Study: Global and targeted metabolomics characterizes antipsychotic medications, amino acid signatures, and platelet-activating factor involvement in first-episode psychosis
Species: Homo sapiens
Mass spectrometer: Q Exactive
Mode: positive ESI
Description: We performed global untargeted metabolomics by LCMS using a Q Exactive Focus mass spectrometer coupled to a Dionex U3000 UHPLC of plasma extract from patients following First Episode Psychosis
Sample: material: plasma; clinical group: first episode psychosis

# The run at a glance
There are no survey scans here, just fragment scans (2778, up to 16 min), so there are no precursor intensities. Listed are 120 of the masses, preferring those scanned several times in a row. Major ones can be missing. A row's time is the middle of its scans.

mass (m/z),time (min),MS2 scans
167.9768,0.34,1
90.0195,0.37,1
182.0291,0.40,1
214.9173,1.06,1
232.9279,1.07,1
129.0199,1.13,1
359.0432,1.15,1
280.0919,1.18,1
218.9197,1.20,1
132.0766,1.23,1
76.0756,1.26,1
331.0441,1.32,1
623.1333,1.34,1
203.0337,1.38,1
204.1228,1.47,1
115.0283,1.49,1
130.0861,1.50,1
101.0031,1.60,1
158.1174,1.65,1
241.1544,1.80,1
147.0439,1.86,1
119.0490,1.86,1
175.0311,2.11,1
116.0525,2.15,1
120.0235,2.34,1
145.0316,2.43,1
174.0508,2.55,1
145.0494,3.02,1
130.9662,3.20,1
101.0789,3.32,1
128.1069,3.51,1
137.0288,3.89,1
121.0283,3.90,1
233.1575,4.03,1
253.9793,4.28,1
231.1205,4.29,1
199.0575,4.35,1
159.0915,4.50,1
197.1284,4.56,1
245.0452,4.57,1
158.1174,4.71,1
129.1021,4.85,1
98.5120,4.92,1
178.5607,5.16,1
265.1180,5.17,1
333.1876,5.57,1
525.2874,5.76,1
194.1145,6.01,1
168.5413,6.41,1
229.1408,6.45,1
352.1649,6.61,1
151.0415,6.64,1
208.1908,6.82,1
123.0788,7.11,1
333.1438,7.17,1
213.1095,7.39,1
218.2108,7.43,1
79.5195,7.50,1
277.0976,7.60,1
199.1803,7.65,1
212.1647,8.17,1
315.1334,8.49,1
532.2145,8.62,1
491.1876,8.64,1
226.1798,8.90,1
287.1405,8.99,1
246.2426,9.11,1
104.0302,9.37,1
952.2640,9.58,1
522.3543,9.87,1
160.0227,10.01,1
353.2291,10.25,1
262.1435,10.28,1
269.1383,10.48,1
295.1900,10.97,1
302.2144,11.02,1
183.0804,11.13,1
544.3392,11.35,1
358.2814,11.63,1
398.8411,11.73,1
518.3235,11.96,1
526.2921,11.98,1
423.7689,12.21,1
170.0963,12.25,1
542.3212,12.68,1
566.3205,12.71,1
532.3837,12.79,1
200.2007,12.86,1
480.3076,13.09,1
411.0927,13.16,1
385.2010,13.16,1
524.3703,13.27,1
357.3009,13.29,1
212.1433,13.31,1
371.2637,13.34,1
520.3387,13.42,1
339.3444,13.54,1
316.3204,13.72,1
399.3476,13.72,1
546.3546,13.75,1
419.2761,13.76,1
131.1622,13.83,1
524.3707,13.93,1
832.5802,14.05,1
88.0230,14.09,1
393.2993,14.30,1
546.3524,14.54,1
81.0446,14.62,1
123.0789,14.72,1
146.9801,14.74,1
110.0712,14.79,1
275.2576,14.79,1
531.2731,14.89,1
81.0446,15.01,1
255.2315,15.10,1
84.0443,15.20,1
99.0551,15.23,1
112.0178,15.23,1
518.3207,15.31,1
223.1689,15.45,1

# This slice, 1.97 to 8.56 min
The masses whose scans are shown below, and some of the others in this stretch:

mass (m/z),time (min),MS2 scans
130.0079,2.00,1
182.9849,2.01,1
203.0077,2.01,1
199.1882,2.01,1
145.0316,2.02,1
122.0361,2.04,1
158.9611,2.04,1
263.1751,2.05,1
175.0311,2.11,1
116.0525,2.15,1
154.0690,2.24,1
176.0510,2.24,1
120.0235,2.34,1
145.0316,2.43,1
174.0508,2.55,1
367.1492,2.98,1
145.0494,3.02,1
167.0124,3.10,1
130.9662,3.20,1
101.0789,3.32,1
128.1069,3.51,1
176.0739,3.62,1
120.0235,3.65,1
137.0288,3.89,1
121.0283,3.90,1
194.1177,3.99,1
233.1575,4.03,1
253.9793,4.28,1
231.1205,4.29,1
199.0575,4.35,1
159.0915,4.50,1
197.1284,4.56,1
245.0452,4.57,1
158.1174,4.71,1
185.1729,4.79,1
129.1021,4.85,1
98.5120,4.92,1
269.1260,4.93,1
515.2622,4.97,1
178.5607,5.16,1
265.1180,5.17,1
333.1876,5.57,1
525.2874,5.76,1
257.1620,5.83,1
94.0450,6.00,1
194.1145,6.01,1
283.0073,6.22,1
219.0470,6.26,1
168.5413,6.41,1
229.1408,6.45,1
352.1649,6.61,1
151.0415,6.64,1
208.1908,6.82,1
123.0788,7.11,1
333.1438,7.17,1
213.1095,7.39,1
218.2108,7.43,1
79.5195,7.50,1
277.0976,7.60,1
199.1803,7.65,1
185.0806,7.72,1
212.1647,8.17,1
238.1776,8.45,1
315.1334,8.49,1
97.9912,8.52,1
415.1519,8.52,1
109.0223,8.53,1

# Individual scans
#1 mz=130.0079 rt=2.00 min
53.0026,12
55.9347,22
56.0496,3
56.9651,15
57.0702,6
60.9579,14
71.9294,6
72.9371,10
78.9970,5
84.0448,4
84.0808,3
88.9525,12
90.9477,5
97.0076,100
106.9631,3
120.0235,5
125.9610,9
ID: Reads as inorganic or metal-containing ion. (p = 0.80)

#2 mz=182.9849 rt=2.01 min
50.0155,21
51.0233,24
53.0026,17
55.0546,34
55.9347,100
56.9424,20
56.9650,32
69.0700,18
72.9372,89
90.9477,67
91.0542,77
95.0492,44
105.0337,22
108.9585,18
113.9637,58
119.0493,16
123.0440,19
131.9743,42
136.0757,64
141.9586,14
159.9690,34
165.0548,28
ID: Reads as inorganic or metal-containing ion. This scan alone may not settle the call. (p = 0.78)

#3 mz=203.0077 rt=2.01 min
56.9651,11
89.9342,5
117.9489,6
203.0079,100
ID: Reads as inorganic or metal-containing ion. This scan alone may not settle the call. (p = 0.78)

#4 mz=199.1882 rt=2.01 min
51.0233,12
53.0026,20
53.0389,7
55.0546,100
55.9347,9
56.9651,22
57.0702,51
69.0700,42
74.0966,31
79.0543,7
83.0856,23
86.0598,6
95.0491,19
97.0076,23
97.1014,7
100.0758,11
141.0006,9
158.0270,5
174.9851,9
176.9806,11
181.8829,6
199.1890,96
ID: By mass alone: 74.0966 C4H12N+. No confident formula. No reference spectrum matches.

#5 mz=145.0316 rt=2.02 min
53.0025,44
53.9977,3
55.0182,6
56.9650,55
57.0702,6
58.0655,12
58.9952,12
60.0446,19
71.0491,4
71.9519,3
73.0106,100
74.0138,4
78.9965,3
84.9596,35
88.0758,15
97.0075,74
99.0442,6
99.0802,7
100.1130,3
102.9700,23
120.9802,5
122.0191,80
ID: Composition C6H9O2S+; not identified further. Another ion of the same compound would help confirm this. Some main peaks are unassigned, so the spectrum may be mixed.

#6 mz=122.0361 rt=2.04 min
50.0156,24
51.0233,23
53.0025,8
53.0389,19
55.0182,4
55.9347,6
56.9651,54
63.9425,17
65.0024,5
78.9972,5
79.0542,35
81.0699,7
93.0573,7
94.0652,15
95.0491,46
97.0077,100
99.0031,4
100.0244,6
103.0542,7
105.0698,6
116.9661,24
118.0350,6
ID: Tentative composition C5H9KN+. Another ion of the same compound would help confirm this. Some main peaks are unassigned, so the spectrum may be mixed.

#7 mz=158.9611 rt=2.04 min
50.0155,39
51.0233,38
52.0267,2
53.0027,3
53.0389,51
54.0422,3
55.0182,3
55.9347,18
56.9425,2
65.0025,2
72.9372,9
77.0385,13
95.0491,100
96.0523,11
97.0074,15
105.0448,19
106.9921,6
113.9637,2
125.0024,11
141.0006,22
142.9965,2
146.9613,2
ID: Likely iron adduct ion: FeC3H5NO3+. This scan alone may not settle the call. (p = 0.95)

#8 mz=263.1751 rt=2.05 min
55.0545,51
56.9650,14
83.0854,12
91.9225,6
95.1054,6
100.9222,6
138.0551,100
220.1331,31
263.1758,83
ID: Tentative composition C15H23N2O2+. (p = 0.61).
Ranked candidates for C15H22N2O2 [M+H]+:
  4-(2-aminoethoxy)-N-cyclohexylbenzamide, NCCOc1ccc(C(=O)NC2CCCCC2)cc1, p=0.10
  something else, p=0.90
Annotated peaks:
  55.0545: C4H7+
  83.0854: C6H11+ loss of C9H12N2O2
  138.0551: C7H8NO2+ loss of C8H15N
  220.1331: C13H18NO2+ loss of C2H5N
  263.1758: C15H23N2O2+ (precursor)

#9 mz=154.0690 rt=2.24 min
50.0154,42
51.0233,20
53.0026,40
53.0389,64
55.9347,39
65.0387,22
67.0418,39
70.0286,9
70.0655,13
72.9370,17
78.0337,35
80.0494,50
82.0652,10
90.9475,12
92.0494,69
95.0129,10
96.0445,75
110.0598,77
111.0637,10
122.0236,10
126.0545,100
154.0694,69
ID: Likely N1-Methyl-2-pyridone-5-carboxamide, Cn1cc(C(N)=O)ccc1=O (C7H8N2O2, [M+H]+). (p = 0.85) Likely class: Pyridines and derivatives. What was isolated is the M+1 isotope of that ion.

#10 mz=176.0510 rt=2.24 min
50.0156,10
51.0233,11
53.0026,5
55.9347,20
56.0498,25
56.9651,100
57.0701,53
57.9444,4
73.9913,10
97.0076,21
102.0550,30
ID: By mass alone: 57.0701 C4H9+, 56.0498 C3H6N+, 51.0233 C4H3+. No confident formula. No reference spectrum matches.

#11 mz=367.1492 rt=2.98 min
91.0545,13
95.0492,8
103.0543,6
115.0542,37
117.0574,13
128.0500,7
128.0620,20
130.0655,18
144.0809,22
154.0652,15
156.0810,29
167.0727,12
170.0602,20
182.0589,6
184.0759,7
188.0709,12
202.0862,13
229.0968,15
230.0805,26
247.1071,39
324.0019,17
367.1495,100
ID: Likely Tryptophan 2-C-mannoside, NC(Cc1c(C2OC(CO)C(O)C(O)C2O)[nH]c2ccccc12)C(=O)O or a close isomer (C17H22N2O7, [M+H]+). (p = 0.76).
Ranked candidates for C17H22N2O7 [M+H]+:
  Tryptophan 2-C-mannoside, NC(Cc1c(C2OC(CO)C(O)C(O)C2O)[nH]c2ccccc12)C(=O)O, p=0.46
  1-beta-D-Glucopyranosyl-L-tryptophan, NC(Cc1cn(C2OC(CO)C(O)C(O)C2O)c2ccccc12)C(=O)O, p=0.18
  O=C(O)C1Cc2c([nH]c3ccccc23)C(C(O)C(O)C(O)C(O)CO)N1, p=0.05
  something else, p=0.31
Annotated peaks:
  91.0545: C7H7+
  95.0492: C6H7O+
  103.0543: C8H7+
  115.0542: C9H7+
  117.0574: C8H7N+•
  128.0500: C9H6N+
  128.0620: C10H8+•
  130.0655: C9H8N+
  144.0809: C10H10N+
  154.0652: C11H8N+
  156.0810: C11H10N+
  167.0727: C12H9N+•
  170.0602: C11H8NO+ loss of C6H15NO6
  184.0759: C12H10NO+ loss of C5H13NO6
  188.0709: C11H10NO2+ loss of C6H13NO5
  202.0862: C12H12NO2+ loss of C5H11NO5
  229.0968: C13H13N2O2+ loss of C4H10O5
  230.0805: C13H12NO3+ loss of C4H11NO4
  247.1071: C13H15N2O3+ loss of C4H8O4
  367.1495: C17H23N2O7+ (precursor)

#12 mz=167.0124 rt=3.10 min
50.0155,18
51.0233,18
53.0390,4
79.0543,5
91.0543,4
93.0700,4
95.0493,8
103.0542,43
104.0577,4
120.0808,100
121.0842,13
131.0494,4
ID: Reads as inorganic or metal-containing ion. This scan alone may not settle the call. (p = 0.72)

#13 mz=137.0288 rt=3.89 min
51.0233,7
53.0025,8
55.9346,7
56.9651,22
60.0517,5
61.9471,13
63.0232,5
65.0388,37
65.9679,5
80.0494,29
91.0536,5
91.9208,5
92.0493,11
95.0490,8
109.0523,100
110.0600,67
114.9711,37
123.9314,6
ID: By mass alone: 92.0493 C6H6N+, 65.0388 C5H5+, 63.0232 C5H3+. No confident formula. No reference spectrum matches.

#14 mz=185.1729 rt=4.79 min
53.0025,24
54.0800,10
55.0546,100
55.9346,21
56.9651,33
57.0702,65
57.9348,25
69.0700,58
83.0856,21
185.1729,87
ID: Composition C11H22NO+; not identified further. What was isolated is the M+1 isotope of that ion. (p = 0.95)

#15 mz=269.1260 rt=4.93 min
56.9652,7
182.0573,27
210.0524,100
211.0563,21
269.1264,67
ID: Likely Hypaphorine, C[N+](C)(C)C(Cc1c[nH]c2ccccc12)C(=O)O (C14H18N2O2, [M+Na]+). (p = 0.81).
Ranked candidates:
  Hypaphorine, C[N+](C)(C)C(Cc1c[nH]c2ccccc12)C(=O)O as [M+Na]+, p=0.81
  3-(1H-indol-3-yl)-2-(propylamino)propanoic acid, CCCNC(Cc1c[nH]c2ccccc12)C(=O)O as [M+Na]+, p=0.07
  something else, p=0.12
Annotated peaks:
  182.0573: C10H9NNaO+ loss of C4H9NO
  210.0524: C11H9NNaO2+ loss of C3H9N
  269.1264: C14H18N2NaO2+ (precursor)

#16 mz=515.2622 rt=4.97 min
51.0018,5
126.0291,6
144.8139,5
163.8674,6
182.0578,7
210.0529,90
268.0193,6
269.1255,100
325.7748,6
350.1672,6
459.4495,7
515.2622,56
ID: Comes out with scan 15, and the two masses fit one molecule, C14H18N2O2, as [M+Na]+ there and [2M+Na]+ here. So this ion is probably C28H36N4NaO4+.
Annotated peaks:
  126.0291: C4H4N3O2+
  182.0578: C10H9NNaO+
  210.0529: C11H9NNaO2+
  515.2622: C28H36N4NaO4+ (precursor)

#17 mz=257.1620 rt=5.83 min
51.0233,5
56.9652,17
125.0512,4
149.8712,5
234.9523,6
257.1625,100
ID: Composition C14H22N2NaO+; not identified further. Another ion of the same compound would help confirm this.

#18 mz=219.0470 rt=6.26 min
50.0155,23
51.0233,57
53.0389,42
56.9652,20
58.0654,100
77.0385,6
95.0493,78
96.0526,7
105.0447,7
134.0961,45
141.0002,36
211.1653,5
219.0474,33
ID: Likely Diphenylsulfone, O=S(=O)(c1ccccc1)c1ccccc1 (C12H10O2S, [M+H]+). (p = 0.88). Likely class: Benzene and substituted derivatives.
Ranked candidates for C12H10O2S [M+H]+:
  Diphenylsulfone, O=S(=O)(c1ccccc1)c1ccccc1, p=0.88
  something else, p=0.12
Annotated peaks:
  50.0155: C4H2+•
  51.0233: C4H3+ loss of C8H8O2S
  53.0389: C4H5+ loss of C8H6O2S
  77.0385: C6H5+ phenyl
  95.0493: C6H7O+ loss of C6H4OS
  141.0002: C6H5O2S+ (*S(=O)(=O)c1ccccc1)
  219.0474: C12H11O2S+ (precursor)

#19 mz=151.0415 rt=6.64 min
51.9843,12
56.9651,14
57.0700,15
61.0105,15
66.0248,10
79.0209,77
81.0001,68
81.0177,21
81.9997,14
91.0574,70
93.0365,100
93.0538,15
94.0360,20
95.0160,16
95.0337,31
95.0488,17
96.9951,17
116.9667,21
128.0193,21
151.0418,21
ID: Likely formula C5H10O3S ([M+H]+, ion C5H11O3S+). (p = 0.72).
Annotated peaks:
  57.0700: C4H9+ loss of CH2O3S
  61.0105: C2H5S+ loss of C3H6O3
  79.0209: C2H7OS+ loss of C3H4O2
  81.0001: CH5O2S+ loss of C4H6O
  93.0365: C3H9OS+ loss of C2H2O2
  93.0538: C3H9O3+ loss of C2H2S
  95.0160: C2H7O2S+ loss of C3H4O
  96.9951: CH5O3S+ loss of C4H6
  151.0418: C5H11O3S+ (precursor)

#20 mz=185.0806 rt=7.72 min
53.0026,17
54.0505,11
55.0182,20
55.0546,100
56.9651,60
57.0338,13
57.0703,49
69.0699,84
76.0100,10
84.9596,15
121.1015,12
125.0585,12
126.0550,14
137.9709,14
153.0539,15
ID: Likely formula C9H12O4 ([M+H]+, ion C9H13O4+). (p = 0.80).
Annotated peaks:
  53.0026: C3HO+ loss of C6H12O3
  55.0182: C3H3O+ loss of C6H10O3
  55.0546: C4H7+ loss of C5H6O4
  57.0338: C3H5O+ loss of C6H8O3
  57.0703: C4H9+ loss of C5H4O4
  69.0699: C5H9+ loss of C4H4O4
  153.0539: C8H9O3+ loss of CH4O

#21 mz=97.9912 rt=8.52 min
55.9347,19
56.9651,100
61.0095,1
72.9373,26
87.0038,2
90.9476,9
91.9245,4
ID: Reads as inorganic or metal-containing ion. (p = 0.80)

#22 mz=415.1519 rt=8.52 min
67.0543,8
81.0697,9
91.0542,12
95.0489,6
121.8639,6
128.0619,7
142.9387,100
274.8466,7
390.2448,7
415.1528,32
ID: By mass alone: 91.0542 C7H7+, 81.0697 C6H9+, 67.0543 C5H7+. No confident formula. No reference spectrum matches.

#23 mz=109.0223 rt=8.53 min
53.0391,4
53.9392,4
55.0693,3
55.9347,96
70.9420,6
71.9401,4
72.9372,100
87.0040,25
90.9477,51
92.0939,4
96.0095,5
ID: Reads as inorganic or metal-containing ion. (p = 0.80)

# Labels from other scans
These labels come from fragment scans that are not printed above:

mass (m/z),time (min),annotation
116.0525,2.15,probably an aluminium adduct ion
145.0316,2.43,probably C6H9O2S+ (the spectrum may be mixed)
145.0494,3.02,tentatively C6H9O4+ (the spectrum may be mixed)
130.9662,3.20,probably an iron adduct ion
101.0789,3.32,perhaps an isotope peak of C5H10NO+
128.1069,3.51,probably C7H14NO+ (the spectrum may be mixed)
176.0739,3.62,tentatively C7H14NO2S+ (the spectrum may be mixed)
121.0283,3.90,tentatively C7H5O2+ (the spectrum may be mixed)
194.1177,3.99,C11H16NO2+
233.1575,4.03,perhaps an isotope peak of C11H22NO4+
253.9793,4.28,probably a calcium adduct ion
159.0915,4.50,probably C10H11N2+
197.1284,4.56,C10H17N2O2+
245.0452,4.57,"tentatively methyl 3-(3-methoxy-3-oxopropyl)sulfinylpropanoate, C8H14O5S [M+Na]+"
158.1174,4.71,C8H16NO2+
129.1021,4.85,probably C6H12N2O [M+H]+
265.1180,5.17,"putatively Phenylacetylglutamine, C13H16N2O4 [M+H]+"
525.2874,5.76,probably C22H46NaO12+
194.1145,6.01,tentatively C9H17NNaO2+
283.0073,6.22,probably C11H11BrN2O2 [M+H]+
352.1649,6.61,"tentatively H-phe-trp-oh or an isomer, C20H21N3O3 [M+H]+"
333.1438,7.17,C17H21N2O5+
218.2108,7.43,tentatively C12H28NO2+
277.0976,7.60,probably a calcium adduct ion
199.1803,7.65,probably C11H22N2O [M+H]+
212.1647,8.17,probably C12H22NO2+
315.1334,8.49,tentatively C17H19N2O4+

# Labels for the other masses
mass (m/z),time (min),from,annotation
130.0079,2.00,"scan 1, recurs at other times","probably an inorganic or metal-containing ion (perhaps background, or a peak's tail)"
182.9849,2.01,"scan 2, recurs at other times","probably an inorganic or metal-containing ion (perhaps background, or a peak's tail)"
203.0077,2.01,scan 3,probably an inorganic or metal-containing ion
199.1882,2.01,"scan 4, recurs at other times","not assigned (perhaps background, or a peak's tail)"
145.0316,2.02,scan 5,probably C6H9O2S+ (the spectrum may be mixed)
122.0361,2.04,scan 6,tentatively C5H9KN+ (the spectrum may be mixed)
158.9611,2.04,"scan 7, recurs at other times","probably an iron adduct ion (perhaps background, or a peak's tail)"
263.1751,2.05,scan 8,tentatively C15H23N2O2+
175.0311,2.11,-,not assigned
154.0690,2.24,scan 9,perhaps an isotope peak of C7H9N2O2+
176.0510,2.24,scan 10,not assigned
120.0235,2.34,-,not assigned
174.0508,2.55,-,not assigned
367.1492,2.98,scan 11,"likely Tryptophan 2-C-mannoside or an isomer, C17H22N2O7 [M+H]+"
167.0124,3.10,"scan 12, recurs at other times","probably an inorganic or metal-containing ion (perhaps background, or a peak's tail)"
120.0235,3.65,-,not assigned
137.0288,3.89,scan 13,not assigned
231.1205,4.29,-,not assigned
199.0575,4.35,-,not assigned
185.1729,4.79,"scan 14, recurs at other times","perhaps an isotope peak of C11H22NO+ (perhaps background, or a peak's tail)"
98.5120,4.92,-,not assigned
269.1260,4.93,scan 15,"likely Hypaphorine, C14H18N2O2 [M+Na]+"
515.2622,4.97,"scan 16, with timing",probably [2M+Na]+ of the molecule that gives 269.1260 (likely Hypaphorine)
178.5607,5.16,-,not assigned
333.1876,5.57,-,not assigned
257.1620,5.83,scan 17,probably C14H22N2NaO+
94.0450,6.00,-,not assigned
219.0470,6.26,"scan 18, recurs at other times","likely Diphenylsulfone, C12H10O2S [M+H]+, usually a lab contaminant (perhaps background, or a peak's tail)"
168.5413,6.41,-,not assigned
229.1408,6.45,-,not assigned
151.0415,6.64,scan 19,probably C5H10O3S [M+H]+
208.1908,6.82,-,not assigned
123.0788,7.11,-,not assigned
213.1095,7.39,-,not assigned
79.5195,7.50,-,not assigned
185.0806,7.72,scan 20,probably C9H12O4 [M+H]+
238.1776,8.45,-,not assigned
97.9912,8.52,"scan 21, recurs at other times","probably an inorganic or metal-containing ion (perhaps background, or a peak's tail)"
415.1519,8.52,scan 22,not assigned
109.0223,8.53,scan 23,probably an inorganic or metal-containing ion

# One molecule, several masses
- At 4.93 min, 2 masses probably come from one molecule, likely Hypaphorine (C14H18N2O2): 269.1260 [M+Na]+ and 515.2622 [2M+Na]+.